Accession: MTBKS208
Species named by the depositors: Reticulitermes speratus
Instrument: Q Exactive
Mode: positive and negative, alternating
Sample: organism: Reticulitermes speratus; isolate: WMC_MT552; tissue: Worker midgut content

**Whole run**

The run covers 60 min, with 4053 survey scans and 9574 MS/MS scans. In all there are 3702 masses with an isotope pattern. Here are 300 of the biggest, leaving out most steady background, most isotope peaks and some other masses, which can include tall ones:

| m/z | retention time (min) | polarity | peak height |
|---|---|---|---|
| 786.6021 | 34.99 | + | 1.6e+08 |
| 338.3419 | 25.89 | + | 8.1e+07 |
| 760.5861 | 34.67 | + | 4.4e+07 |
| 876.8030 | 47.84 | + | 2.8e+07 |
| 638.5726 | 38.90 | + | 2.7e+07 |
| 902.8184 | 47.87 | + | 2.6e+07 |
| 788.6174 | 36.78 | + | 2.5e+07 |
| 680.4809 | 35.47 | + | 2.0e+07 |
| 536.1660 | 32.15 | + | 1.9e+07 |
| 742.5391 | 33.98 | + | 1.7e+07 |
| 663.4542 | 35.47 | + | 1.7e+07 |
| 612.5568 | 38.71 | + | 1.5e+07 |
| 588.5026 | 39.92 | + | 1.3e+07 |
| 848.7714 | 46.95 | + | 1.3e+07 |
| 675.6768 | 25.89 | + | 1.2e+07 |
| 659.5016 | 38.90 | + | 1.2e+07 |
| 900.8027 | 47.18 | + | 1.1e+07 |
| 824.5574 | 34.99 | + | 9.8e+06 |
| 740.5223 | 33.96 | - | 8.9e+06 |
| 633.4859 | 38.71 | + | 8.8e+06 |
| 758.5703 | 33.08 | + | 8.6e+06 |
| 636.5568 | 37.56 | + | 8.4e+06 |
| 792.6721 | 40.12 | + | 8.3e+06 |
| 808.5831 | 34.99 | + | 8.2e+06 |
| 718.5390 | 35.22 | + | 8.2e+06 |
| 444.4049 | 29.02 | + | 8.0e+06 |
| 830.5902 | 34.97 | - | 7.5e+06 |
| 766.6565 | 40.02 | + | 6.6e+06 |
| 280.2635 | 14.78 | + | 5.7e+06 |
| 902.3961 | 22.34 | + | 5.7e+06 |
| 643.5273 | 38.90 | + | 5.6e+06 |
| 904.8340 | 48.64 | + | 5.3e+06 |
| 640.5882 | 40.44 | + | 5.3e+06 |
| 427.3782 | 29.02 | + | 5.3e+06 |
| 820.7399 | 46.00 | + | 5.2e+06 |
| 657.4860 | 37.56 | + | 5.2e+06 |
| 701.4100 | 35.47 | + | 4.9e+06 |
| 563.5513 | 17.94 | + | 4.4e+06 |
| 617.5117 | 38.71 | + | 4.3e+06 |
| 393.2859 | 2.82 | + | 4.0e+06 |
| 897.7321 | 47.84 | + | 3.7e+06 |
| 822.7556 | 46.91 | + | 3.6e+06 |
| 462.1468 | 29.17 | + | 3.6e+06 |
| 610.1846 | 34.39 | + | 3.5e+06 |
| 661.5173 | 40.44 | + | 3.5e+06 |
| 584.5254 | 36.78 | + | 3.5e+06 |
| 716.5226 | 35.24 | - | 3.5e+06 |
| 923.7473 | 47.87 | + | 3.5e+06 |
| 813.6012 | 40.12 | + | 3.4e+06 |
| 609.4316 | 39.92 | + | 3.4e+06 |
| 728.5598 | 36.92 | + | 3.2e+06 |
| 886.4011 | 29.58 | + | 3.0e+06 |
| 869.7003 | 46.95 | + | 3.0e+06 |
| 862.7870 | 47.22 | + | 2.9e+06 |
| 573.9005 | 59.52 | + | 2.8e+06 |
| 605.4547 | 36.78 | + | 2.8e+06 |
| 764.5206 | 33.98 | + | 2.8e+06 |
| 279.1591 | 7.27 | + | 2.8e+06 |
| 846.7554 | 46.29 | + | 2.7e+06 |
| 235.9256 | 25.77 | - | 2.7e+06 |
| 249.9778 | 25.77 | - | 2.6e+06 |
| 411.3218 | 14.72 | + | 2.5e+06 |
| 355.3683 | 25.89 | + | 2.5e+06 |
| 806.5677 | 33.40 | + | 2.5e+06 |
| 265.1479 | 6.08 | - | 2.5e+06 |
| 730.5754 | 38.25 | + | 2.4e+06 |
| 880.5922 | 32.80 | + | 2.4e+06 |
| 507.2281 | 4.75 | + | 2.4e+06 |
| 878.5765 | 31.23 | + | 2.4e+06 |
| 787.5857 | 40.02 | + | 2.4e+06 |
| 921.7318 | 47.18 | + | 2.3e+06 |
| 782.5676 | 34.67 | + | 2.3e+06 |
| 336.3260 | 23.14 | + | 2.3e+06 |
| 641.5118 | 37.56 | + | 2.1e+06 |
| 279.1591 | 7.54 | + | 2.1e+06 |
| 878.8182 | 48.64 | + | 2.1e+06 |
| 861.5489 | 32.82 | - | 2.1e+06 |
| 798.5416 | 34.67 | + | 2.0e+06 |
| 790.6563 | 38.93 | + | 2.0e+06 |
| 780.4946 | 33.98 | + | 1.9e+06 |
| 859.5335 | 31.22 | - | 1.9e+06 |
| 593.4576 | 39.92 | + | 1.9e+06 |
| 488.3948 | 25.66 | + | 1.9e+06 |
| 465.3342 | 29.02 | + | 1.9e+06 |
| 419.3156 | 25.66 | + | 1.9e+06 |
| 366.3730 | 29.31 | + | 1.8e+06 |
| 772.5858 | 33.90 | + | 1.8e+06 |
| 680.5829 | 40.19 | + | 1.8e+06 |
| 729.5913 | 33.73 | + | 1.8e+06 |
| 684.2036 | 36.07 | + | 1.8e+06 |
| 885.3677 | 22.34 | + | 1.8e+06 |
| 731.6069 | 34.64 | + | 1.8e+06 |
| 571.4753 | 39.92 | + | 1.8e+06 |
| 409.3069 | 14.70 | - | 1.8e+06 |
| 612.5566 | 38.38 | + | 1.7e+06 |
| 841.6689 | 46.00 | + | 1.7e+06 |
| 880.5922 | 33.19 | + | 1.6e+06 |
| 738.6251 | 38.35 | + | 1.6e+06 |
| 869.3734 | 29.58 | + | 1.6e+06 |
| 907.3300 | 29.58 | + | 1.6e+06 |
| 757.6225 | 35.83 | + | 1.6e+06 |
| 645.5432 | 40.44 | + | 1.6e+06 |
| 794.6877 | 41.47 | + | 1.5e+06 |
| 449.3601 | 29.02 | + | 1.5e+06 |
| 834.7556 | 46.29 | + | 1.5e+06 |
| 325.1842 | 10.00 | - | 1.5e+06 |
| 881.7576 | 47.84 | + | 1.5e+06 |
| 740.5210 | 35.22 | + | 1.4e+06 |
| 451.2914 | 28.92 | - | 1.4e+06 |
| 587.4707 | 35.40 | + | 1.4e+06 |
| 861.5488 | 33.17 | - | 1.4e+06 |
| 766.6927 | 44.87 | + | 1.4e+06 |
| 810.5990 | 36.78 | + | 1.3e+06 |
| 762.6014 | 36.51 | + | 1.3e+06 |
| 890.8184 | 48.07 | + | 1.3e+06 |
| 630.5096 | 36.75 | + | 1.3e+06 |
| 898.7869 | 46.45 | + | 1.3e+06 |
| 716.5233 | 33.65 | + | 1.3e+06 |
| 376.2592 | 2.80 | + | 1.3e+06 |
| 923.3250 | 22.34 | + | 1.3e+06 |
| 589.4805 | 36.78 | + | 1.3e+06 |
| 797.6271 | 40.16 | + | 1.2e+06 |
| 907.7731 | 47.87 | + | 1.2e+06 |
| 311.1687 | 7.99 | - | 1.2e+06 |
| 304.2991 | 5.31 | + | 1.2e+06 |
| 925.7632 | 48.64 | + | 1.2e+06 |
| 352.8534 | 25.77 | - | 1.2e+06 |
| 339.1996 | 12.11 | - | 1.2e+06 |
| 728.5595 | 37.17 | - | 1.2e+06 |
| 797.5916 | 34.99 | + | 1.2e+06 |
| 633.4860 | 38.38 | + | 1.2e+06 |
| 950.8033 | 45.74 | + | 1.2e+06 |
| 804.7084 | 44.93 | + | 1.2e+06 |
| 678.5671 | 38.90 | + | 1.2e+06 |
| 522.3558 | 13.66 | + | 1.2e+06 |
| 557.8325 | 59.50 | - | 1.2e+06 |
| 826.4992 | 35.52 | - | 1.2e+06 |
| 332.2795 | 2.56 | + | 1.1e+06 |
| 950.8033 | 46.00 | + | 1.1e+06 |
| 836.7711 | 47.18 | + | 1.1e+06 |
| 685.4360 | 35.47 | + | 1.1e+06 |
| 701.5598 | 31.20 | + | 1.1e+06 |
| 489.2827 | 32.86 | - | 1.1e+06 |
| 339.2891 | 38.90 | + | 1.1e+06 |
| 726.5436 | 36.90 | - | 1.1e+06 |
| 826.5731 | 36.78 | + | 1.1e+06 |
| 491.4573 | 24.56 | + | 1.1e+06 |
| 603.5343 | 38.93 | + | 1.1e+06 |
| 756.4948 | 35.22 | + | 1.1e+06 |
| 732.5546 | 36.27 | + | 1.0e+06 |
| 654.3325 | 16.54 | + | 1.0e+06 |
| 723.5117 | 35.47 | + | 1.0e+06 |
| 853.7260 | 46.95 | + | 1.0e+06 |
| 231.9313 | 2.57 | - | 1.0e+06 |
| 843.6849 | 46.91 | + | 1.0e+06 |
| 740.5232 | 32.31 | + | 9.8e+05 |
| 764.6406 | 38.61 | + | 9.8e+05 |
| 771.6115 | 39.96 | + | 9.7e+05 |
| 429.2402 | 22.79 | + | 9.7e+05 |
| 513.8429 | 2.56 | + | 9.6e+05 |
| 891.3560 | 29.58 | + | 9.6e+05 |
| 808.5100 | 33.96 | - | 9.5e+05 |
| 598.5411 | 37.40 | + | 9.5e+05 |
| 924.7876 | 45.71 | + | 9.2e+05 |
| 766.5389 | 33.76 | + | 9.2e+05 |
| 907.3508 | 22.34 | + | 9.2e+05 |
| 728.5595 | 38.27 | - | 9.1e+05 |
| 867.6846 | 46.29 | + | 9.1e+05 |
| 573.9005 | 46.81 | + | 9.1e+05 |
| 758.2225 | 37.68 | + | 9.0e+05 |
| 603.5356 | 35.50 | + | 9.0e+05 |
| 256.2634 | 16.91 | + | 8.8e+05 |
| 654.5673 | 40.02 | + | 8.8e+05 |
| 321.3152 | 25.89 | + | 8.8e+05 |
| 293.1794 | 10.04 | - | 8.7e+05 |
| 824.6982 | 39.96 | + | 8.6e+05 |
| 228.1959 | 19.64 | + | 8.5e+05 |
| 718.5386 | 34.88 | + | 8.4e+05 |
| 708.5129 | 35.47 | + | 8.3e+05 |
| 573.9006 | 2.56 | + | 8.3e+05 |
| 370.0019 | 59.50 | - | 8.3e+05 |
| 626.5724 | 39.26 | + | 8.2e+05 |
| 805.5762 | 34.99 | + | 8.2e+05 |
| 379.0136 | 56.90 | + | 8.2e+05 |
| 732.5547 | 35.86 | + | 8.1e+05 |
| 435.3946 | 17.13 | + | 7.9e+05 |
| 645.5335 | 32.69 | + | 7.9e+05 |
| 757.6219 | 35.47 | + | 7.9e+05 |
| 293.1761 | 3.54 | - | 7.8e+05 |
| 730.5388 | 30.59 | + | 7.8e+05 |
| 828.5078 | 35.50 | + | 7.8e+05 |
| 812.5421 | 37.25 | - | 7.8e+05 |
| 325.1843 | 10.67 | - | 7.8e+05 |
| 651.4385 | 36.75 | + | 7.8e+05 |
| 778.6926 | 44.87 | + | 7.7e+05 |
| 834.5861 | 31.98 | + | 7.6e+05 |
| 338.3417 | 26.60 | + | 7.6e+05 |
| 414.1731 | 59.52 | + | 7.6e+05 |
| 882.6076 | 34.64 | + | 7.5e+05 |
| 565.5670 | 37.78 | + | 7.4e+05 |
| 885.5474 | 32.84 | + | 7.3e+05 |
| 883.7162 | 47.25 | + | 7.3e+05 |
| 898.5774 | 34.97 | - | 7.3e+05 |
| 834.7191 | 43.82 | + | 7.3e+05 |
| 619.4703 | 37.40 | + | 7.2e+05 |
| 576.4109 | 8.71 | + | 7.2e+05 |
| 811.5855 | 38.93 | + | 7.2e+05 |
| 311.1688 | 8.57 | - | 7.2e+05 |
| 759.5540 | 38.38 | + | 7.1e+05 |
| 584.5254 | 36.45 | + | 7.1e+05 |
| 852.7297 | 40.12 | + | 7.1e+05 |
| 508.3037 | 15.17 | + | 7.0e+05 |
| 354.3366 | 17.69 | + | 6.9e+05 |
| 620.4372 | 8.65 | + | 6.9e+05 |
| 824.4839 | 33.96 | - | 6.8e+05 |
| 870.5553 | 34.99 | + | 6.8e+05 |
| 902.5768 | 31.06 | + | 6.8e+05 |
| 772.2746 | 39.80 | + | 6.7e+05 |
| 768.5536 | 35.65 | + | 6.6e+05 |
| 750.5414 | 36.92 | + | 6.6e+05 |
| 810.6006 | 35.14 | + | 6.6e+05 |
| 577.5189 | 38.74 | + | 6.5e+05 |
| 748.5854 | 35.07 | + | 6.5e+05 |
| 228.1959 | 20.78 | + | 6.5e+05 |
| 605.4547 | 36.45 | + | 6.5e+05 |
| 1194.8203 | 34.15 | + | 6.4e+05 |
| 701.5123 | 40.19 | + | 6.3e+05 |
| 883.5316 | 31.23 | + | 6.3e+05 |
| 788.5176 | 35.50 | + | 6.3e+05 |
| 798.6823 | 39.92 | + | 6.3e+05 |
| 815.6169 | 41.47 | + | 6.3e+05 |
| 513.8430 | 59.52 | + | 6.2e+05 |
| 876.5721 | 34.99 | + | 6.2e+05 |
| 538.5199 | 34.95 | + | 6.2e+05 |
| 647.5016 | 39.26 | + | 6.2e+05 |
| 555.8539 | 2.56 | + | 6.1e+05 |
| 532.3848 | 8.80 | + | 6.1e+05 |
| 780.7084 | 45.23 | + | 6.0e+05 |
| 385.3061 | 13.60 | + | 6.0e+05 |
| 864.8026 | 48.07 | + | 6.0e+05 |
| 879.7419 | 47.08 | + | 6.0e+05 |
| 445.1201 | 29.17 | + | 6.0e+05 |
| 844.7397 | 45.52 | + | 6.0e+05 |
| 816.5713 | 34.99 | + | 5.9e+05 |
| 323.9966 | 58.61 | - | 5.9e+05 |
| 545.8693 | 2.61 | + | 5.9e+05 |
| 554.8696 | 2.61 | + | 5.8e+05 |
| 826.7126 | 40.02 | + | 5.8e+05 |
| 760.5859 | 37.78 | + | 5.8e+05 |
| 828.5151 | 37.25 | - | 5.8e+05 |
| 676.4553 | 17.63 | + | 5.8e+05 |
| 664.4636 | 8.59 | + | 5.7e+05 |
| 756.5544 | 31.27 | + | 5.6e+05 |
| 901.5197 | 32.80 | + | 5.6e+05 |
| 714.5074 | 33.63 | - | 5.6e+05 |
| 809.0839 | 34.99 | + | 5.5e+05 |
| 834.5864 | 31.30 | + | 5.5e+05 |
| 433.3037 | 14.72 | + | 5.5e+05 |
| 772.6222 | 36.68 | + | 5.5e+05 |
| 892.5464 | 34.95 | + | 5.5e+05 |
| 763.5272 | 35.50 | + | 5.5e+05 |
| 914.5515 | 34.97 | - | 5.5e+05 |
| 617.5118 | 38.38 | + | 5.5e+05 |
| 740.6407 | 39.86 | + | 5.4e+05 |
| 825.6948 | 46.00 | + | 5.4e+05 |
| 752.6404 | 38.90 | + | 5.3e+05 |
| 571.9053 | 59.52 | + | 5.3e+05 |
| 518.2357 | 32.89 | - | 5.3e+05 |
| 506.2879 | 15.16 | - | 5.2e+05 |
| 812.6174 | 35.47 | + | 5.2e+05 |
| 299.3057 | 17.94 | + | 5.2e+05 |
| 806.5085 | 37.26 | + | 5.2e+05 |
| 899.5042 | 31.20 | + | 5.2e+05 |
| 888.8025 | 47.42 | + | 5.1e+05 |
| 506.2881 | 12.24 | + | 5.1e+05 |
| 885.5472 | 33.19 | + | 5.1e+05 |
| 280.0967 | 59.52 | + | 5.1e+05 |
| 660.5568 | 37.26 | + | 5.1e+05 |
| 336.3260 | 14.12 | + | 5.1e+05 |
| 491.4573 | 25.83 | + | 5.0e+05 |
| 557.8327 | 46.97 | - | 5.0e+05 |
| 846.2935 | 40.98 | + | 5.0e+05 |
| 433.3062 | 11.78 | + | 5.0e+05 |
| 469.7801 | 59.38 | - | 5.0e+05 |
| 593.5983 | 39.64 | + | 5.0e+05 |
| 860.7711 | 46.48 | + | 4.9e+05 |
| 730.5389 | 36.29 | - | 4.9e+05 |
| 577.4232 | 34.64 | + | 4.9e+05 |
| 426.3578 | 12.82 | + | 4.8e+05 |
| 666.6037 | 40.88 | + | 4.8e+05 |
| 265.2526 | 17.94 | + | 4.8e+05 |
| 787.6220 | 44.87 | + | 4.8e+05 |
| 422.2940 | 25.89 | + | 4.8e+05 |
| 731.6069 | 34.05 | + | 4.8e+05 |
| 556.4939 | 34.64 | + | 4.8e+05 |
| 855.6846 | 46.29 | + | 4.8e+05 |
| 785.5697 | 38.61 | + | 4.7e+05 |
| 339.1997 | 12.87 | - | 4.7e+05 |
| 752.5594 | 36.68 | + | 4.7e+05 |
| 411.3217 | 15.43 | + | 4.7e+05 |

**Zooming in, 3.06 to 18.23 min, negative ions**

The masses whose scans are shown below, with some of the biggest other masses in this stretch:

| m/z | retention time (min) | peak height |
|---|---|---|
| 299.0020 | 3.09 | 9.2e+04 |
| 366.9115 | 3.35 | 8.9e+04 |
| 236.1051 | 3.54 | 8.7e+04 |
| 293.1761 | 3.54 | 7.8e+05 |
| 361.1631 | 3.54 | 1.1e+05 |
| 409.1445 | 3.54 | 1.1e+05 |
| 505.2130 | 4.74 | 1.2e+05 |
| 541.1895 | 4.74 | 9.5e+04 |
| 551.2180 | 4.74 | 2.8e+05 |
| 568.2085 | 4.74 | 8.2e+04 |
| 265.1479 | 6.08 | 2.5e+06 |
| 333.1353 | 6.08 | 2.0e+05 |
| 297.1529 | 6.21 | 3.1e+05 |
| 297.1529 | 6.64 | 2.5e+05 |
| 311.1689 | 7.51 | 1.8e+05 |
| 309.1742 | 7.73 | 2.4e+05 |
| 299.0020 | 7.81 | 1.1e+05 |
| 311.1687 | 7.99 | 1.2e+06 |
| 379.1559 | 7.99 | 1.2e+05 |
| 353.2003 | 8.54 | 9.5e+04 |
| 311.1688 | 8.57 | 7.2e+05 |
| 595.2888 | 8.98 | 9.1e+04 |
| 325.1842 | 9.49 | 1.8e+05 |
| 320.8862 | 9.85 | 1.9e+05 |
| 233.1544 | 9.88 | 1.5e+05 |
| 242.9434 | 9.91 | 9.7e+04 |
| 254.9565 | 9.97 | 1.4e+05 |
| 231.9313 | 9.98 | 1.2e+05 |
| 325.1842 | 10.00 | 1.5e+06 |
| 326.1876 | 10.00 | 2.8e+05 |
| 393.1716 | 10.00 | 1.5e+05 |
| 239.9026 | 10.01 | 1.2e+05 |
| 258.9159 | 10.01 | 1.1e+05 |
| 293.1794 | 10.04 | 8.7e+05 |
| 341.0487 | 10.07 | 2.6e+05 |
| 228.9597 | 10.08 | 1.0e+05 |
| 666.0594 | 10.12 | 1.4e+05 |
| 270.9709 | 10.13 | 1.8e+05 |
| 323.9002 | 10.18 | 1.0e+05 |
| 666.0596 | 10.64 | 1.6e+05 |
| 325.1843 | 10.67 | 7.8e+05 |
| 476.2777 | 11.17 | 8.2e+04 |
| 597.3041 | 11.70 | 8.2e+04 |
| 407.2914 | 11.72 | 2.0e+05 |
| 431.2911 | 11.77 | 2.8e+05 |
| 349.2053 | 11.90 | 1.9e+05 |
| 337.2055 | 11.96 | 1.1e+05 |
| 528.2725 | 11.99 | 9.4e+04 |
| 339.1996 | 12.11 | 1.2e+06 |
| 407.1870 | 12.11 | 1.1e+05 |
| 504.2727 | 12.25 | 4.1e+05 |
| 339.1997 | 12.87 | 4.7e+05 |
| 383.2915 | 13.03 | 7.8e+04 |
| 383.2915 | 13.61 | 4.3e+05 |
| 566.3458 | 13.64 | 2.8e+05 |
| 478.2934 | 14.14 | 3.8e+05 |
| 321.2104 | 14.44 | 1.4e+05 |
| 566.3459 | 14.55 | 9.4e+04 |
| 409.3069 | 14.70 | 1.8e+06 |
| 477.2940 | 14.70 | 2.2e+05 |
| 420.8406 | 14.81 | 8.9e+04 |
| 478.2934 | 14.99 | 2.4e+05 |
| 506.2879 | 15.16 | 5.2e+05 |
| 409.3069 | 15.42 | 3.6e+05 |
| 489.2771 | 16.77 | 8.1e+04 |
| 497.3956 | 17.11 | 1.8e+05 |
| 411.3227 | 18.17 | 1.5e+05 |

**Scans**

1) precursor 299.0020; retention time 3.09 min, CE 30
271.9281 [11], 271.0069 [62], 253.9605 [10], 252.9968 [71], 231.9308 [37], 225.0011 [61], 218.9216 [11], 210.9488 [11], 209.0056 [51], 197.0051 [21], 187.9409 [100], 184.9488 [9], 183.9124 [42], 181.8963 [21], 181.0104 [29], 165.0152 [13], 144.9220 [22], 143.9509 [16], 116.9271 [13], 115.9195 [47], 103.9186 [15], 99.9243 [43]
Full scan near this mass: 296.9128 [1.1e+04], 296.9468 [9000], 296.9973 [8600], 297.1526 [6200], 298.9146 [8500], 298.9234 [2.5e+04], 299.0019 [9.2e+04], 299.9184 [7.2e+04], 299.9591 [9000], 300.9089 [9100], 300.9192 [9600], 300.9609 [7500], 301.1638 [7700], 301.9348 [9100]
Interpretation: Mass differences fit CO to 271.0069, CH2O2 to 252.9968, C2H2O3 to 225.0011. No confident formula. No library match.

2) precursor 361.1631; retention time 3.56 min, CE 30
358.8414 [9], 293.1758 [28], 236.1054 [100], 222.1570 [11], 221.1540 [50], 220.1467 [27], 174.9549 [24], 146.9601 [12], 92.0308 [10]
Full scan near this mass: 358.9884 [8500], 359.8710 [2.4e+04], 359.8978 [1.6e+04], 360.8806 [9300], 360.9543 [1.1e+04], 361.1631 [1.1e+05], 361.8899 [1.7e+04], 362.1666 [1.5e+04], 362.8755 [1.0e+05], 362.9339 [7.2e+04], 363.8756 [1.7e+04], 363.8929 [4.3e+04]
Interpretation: Tentatively CC(C)(C)C1=CC(O)(CCC(=O)O)C=C(C(C)(C)C)C1=O (C17H26O4, [M-H+HCOONa]-). This ion alone may not settle the call.

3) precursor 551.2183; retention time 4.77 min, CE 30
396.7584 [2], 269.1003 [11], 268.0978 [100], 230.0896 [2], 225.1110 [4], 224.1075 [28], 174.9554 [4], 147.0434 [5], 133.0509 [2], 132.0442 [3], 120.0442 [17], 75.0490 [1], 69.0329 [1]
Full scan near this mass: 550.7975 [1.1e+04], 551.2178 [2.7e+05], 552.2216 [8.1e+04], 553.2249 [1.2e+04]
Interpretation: Tentative composition C33H31N2O6-. Class: Carboxylic acids and derivatives.

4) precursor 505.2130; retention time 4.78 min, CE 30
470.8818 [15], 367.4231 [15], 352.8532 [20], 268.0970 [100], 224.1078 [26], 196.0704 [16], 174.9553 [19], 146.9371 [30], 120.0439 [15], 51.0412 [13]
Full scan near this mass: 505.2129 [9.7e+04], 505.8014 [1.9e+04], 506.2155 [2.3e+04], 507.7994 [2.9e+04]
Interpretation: Comes out with scan 3, and together they fit one molecule, C32H30N2O4, as [M+HCOO]- there and [M-H]- here. [M-H]- of C32H30N2O4, probably Asperphenamate, O=C(NC(COC(=O)C(Cc1ccccc1)NC(=O)c1ccccc1)Cc1ccccc1)c1ccccc1.

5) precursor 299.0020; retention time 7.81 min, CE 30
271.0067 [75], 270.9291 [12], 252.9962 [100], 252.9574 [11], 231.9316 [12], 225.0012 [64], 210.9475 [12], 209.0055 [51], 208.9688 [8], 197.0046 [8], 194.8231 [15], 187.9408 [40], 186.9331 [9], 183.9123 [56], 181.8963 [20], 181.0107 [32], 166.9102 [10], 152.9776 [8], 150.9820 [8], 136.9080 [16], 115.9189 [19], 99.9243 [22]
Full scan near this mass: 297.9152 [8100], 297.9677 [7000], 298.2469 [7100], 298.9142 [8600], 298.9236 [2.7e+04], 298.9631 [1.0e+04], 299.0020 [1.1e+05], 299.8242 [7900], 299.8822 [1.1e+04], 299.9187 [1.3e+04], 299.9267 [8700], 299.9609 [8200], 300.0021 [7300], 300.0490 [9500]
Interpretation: Mass differences fit CH2O2 to 252.9962, C2H2O3 to 225.0012. No confident formula. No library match.

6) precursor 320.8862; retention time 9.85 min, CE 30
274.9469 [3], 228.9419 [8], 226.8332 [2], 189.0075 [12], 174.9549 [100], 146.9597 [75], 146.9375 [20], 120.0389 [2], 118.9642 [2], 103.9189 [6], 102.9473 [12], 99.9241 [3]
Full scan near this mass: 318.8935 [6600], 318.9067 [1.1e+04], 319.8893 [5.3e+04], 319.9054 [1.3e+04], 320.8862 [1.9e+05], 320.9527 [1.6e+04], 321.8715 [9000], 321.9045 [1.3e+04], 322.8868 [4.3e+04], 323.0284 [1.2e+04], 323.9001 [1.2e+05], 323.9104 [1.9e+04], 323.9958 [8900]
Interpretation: Reads as inorganic or metal-containing ion.

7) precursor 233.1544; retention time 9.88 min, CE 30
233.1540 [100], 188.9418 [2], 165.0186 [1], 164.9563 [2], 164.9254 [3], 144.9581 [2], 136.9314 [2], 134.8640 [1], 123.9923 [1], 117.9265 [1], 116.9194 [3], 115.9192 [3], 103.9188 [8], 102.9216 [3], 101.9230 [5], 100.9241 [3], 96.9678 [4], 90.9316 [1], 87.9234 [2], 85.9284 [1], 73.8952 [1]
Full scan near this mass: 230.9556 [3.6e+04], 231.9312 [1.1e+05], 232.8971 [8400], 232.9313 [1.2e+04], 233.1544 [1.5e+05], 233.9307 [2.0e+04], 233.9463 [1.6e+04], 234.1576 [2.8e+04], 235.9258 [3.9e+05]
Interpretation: Reads as inorganic or metal-containing ion.

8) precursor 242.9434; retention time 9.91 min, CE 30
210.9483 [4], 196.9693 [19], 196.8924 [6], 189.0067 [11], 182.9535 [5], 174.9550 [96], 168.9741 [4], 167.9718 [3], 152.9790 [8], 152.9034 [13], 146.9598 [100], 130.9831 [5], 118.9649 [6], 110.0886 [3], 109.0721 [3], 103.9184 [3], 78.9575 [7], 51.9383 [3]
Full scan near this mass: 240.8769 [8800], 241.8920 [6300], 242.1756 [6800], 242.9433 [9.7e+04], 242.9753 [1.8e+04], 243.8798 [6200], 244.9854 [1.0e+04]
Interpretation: Reads as inorganic or metal-containing ion.

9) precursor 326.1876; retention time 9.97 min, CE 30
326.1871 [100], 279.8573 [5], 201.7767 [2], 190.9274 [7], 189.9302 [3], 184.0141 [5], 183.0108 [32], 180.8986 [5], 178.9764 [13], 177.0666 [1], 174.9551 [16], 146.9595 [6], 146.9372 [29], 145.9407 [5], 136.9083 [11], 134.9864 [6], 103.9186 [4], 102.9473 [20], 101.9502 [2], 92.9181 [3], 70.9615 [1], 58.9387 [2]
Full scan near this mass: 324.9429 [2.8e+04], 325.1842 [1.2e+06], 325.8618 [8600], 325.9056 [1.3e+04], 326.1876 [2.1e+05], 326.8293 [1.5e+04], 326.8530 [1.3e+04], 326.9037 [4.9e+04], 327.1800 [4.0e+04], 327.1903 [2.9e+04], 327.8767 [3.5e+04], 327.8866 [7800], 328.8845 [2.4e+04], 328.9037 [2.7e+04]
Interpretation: Tentative composition C18H29O3S-. What was isolated is the M+1 isotope of that ion.

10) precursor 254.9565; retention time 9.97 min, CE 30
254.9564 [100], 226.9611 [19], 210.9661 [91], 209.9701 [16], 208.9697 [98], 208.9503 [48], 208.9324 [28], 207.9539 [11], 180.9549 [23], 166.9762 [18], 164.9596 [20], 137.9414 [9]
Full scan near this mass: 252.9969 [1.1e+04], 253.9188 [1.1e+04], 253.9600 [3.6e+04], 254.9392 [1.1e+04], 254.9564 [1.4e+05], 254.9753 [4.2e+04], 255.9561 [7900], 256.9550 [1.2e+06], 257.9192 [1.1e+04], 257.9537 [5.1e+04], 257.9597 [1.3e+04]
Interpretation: Reads as inorganic or metal-containing ion.

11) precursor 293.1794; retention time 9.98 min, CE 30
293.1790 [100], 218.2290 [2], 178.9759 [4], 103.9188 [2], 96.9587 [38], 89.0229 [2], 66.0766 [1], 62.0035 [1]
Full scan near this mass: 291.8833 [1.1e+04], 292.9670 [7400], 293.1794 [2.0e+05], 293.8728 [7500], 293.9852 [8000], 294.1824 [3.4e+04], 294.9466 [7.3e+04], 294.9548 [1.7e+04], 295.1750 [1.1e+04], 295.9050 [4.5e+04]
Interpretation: Tentative composition C14H29O4S-.

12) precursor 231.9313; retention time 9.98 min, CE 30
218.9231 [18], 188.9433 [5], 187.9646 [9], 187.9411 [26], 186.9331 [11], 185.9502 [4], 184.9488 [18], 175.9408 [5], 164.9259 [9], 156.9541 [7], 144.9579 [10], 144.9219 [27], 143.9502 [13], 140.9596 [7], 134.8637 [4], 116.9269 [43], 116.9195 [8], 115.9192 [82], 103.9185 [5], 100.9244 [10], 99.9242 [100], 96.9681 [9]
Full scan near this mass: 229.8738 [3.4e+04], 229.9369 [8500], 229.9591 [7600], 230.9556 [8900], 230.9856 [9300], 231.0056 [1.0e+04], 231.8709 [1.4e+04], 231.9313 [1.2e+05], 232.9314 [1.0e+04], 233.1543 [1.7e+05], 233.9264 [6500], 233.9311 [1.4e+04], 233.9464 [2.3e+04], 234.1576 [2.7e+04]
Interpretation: Reads as inorganic or metal-containing ion.

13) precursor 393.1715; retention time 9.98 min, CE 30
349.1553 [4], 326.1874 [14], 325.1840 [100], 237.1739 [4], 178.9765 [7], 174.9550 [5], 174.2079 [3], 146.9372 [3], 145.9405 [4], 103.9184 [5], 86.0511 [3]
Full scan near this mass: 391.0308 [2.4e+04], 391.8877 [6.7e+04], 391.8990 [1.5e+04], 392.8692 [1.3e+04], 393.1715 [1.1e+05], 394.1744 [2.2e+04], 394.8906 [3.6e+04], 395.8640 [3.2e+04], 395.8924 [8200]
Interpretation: Tentative composition C19H30NaO5S-. This ion alone may not settle the call.

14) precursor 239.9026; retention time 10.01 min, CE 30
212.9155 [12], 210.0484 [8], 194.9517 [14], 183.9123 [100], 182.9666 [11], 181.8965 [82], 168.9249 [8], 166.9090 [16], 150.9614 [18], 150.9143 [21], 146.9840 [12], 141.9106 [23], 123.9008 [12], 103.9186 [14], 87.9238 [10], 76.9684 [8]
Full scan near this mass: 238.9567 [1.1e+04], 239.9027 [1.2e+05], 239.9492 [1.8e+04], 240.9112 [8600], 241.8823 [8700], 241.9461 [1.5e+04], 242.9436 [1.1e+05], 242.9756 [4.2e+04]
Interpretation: Reads as inorganic or metal-containing ion.

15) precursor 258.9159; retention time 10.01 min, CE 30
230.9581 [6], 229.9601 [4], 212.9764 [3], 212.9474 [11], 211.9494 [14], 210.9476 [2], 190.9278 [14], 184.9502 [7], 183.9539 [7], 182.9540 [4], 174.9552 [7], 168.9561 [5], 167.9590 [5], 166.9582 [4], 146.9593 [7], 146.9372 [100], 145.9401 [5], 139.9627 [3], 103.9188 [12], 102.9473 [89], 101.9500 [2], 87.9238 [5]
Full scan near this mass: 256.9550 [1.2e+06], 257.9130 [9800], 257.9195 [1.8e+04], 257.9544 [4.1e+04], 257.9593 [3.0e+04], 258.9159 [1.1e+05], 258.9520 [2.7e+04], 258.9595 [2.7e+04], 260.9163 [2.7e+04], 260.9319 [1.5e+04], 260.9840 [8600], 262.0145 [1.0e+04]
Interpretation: Reads as inorganic or metal-containing ion.

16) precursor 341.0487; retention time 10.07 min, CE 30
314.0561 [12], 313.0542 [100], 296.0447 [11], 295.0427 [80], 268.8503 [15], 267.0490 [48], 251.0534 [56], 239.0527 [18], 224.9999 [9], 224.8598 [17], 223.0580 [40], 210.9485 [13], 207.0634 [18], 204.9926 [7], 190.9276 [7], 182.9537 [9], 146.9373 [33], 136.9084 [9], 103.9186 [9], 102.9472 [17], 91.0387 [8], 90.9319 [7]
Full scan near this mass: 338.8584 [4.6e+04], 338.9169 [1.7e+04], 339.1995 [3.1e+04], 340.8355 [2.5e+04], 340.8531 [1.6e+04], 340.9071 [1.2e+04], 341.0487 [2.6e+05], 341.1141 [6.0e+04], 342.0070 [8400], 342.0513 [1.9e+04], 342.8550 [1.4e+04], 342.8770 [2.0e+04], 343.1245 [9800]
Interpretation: Mass differences fit CO to 313.0542, C2H2O3 to 267.0490. No confident formula. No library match.

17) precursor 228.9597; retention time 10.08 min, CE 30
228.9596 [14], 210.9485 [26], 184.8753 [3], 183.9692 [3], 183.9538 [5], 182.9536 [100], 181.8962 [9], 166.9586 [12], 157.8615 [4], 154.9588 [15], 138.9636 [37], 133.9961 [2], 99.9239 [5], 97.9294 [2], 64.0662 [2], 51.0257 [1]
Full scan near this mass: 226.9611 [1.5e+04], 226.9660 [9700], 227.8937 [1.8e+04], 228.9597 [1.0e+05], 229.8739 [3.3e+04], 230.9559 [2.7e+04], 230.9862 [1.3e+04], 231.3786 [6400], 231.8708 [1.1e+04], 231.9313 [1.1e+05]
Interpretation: Reads as inorganic or metal-containing ion.

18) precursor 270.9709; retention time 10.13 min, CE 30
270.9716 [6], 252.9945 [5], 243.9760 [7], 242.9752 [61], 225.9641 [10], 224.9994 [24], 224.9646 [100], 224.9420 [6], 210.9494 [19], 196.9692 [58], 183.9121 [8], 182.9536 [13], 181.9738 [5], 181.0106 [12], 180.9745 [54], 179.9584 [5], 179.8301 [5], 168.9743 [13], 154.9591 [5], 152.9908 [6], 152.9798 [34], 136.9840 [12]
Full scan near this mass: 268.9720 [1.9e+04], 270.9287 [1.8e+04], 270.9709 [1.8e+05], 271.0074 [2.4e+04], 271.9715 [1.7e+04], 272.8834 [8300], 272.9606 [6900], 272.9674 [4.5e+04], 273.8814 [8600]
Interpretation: Reads as inorganic or metal-containing ion.

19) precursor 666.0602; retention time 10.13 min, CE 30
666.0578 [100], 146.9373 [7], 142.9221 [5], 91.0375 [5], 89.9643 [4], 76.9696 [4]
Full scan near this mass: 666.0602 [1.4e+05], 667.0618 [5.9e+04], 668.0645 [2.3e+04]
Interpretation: Reads as inorganic or metal-containing ion.

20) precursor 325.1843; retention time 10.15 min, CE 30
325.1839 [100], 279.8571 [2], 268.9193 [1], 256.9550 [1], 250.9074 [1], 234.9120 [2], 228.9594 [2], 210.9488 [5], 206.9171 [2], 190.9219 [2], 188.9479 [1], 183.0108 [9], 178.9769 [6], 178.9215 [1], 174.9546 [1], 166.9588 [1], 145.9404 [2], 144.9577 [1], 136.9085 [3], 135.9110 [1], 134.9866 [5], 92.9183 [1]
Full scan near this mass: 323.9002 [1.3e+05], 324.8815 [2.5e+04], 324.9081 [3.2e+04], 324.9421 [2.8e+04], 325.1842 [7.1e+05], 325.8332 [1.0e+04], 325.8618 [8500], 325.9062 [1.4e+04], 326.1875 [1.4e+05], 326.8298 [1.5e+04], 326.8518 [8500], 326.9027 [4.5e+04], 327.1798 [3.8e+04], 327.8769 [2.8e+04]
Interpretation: Tentative composition C18H29O3S-.

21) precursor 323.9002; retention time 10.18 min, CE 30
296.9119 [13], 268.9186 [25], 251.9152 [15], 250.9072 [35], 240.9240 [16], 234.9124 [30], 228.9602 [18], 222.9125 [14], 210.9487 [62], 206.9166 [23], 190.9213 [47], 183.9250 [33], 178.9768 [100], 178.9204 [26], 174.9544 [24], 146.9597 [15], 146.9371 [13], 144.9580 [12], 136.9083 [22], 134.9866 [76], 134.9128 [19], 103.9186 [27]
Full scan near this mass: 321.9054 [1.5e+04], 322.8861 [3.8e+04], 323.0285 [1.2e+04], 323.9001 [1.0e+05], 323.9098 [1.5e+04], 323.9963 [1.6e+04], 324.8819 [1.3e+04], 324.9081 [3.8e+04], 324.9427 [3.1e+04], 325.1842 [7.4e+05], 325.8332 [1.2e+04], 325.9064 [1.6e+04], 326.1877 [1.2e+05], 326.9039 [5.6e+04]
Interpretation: Reads as inorganic or metal-containing ion.

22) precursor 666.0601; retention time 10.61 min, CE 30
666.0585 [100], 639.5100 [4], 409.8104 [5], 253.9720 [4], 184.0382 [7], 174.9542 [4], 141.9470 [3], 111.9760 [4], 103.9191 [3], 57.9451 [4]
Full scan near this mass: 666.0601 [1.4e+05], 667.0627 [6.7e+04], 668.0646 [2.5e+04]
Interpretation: Reads as inorganic or metal-containing ion.

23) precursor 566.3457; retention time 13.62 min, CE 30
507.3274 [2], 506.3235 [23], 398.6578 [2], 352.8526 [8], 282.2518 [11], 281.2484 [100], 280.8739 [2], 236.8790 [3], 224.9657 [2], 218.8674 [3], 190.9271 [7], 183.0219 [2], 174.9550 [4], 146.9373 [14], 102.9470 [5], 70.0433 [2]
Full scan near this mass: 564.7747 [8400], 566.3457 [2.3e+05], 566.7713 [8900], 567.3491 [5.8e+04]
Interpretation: Likely formula C26H52NO7P ([M+HCOO]-, ion C27H53NO9P-). Class: Glycerophospholipids.

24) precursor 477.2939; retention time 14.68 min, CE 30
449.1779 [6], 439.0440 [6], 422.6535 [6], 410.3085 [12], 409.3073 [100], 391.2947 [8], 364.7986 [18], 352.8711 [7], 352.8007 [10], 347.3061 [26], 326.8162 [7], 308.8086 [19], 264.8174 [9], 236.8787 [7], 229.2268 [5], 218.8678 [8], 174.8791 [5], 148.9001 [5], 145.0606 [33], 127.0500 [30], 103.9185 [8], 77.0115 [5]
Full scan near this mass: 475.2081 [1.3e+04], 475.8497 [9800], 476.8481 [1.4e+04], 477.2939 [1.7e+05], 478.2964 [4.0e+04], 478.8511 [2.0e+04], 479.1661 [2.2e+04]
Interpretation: Likely formula C23H42N2O4 ([M-H+HCOONa]-, ion C24H42N2NaO6-). This ion alone may not settle the call.

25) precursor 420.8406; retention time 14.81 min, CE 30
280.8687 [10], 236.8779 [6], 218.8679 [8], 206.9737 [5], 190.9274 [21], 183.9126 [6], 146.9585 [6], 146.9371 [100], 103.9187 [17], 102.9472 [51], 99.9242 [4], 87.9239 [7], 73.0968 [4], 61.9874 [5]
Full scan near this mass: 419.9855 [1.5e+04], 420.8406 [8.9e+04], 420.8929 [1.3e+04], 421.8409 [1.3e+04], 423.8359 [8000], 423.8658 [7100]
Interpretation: Reads as inorganic or metal-containing ion.

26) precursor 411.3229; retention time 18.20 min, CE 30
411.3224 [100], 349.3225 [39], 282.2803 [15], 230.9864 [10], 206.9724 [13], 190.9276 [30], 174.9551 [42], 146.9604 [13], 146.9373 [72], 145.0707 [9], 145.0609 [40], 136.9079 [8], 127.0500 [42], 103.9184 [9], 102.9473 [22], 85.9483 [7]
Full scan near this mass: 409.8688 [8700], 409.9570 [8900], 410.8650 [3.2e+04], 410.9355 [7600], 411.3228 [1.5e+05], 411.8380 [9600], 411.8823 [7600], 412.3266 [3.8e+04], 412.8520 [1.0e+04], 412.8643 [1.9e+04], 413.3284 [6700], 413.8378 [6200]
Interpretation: Mass differences fit C5H7NO3 to 282.2803. Assigned ions: 349.3225 C22H41N2O-, 282.2803 C18H36NO-. Tentative composition C23H43N2O4-.

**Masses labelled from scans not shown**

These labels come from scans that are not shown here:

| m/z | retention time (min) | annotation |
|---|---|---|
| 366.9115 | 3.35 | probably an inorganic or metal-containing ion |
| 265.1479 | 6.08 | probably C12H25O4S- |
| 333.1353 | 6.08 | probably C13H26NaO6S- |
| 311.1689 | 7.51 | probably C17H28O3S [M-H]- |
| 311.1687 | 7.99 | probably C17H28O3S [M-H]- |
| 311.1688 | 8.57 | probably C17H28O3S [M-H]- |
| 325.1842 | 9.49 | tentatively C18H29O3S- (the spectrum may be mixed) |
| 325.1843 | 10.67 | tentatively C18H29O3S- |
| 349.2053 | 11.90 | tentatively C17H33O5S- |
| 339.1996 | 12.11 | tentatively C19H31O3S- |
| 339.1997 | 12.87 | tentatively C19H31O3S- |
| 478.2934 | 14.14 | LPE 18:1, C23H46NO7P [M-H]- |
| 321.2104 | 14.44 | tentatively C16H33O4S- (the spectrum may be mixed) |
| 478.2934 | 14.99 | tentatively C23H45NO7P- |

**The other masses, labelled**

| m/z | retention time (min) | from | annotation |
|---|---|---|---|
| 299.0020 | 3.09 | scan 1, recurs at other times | unknown (perhaps background, or a peak's tail) |
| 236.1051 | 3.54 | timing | probably an in-source fragment of the molecule that gives 361.1631 (tentatively CC(C)(C)C1=CC(O)(CCC(=O)O)C=C(C(C)(C)C)C1=O), usually a lab contaminant |
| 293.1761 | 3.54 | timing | probably [M-H]- of the molecule that gives 361.1631 (tentatively CC(C)(C)C1=CC(O)(CCC(=O)O)C=C(C(C)(C)C)C1=O), usually a lab contaminant |
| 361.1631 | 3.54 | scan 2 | tentatively CC(C)(C)C1=CC(O)(CCC(=O)O)C=C(C(C)(C)C)C1=O, C17H26O4 [M-H+HCOONa]-, usually a lab contaminant |
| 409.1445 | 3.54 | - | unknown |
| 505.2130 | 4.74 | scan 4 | likely Asperphenamate, C32H30N2O4 [M-H]- |
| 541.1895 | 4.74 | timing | probably [M+Cl]- of the molecule that gives 505.2130 (likely Asperphenamate) |
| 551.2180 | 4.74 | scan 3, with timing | probably [M+HCOO]- of the molecule that gives 505.2130 (likely Asperphenamate) |
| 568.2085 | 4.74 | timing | probably [M+NO3]- of the molecule that gives 505.2130 (likely Asperphenamate) |
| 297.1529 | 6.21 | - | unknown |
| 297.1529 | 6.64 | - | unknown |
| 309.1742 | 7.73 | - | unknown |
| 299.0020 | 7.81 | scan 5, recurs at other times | unknown (perhaps background, or a peak's tail) |
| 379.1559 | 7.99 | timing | probably [M-H+HCOONa]- of the molecule that gives 311.1687 (C17H28O3S) |
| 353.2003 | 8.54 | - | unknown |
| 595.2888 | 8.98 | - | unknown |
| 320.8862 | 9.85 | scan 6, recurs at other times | probably an inorganic or metal-containing ion (perhaps background, or a peak's tail) |
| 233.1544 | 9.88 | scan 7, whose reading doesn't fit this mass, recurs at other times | unknown (perhaps background, or a peak's tail) |
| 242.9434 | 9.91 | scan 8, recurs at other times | probably an inorganic or metal-containing ion (perhaps background, or a peak's tail) |
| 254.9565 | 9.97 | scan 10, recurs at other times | probably an inorganic or metal-containing ion (perhaps background, or a peak's tail) |
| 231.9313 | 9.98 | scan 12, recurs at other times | probably an inorganic or metal-containing ion (perhaps background, or a peak's tail) |
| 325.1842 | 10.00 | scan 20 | tentatively C18H29O3S- |
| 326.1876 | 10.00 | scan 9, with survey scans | probably an isotope peak of 325.1842 |
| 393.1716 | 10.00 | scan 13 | tentatively C19H30NaO5S- |
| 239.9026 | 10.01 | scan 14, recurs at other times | probably an inorganic or metal-containing ion (perhaps background, or a peak's tail) |
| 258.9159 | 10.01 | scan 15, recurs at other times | probably an inorganic or metal-containing ion (perhaps background, or a peak's tail) |
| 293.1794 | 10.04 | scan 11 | tentatively C14H29O4S- |
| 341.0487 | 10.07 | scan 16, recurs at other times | unknown (perhaps background, or a peak's tail) |
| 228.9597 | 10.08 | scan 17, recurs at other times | probably an inorganic or metal-containing ion (perhaps background, or a peak's tail) |
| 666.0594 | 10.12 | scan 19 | probably an inorganic or metal-containing ion |
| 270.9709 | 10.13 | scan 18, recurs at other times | probably an inorganic or metal-containing ion (perhaps background, or a peak's tail) |
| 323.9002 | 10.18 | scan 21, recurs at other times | probably an inorganic or metal-containing ion (perhaps background, or a peak's tail) |
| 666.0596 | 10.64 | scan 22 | probably an inorganic or metal-containing ion |
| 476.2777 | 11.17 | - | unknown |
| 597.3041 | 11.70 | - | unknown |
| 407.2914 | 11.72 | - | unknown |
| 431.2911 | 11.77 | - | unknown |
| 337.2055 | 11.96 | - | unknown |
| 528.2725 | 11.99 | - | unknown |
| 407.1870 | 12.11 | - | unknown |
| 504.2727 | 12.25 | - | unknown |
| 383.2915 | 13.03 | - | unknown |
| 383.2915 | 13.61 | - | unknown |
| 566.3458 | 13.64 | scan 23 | probably C26H52NO7P [M+HCOO]- |
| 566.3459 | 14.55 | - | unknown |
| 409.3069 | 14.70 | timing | probably [M-H]- of the molecule that gives 477.2940 (C23H42N2O4) |
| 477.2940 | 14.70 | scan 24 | probably C23H42N2O4 [M-H+HCOONa]- |
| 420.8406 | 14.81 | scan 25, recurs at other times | probably an inorganic or metal-containing ion (perhaps background, or a peak's tail) |
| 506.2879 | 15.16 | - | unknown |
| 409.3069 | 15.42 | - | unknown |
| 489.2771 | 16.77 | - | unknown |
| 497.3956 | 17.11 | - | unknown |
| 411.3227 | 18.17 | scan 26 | tentatively C23H43N2O4- |

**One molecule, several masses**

- At 3.54 min, 3 masses probably come from one molecule, tentatively CC(C)(C)C1=CC(O)(CCC(=O)O)C=C(C(C)(C)C)C1=O (C17H26O4), usually a lab contaminant: 361.1631 [M-H+HCOONa]-, 293.1761 [M-H]- and 236.1051 fragment.
- At 4.74 min, 4 masses probably come from one molecule, likely Asperphenamate (C32H30N2O4): 505.2130 [M-H]-, 551.2180 [M+HCOO]-, 541.1895 [M+Cl]- and 568.2085 [M+NO3]-.
- At 7.99 min, 2 masses probably come from one molecule, C17H28O3S: 311.1687 [M-H]- and 379.1559 [M-H+HCOONa]-.
- At 14.70 min, 2 masses probably come from one molecule, C23H42N2O4: 477.2940 [M-H+HCOONa]- and 409.3069 [M-H]-.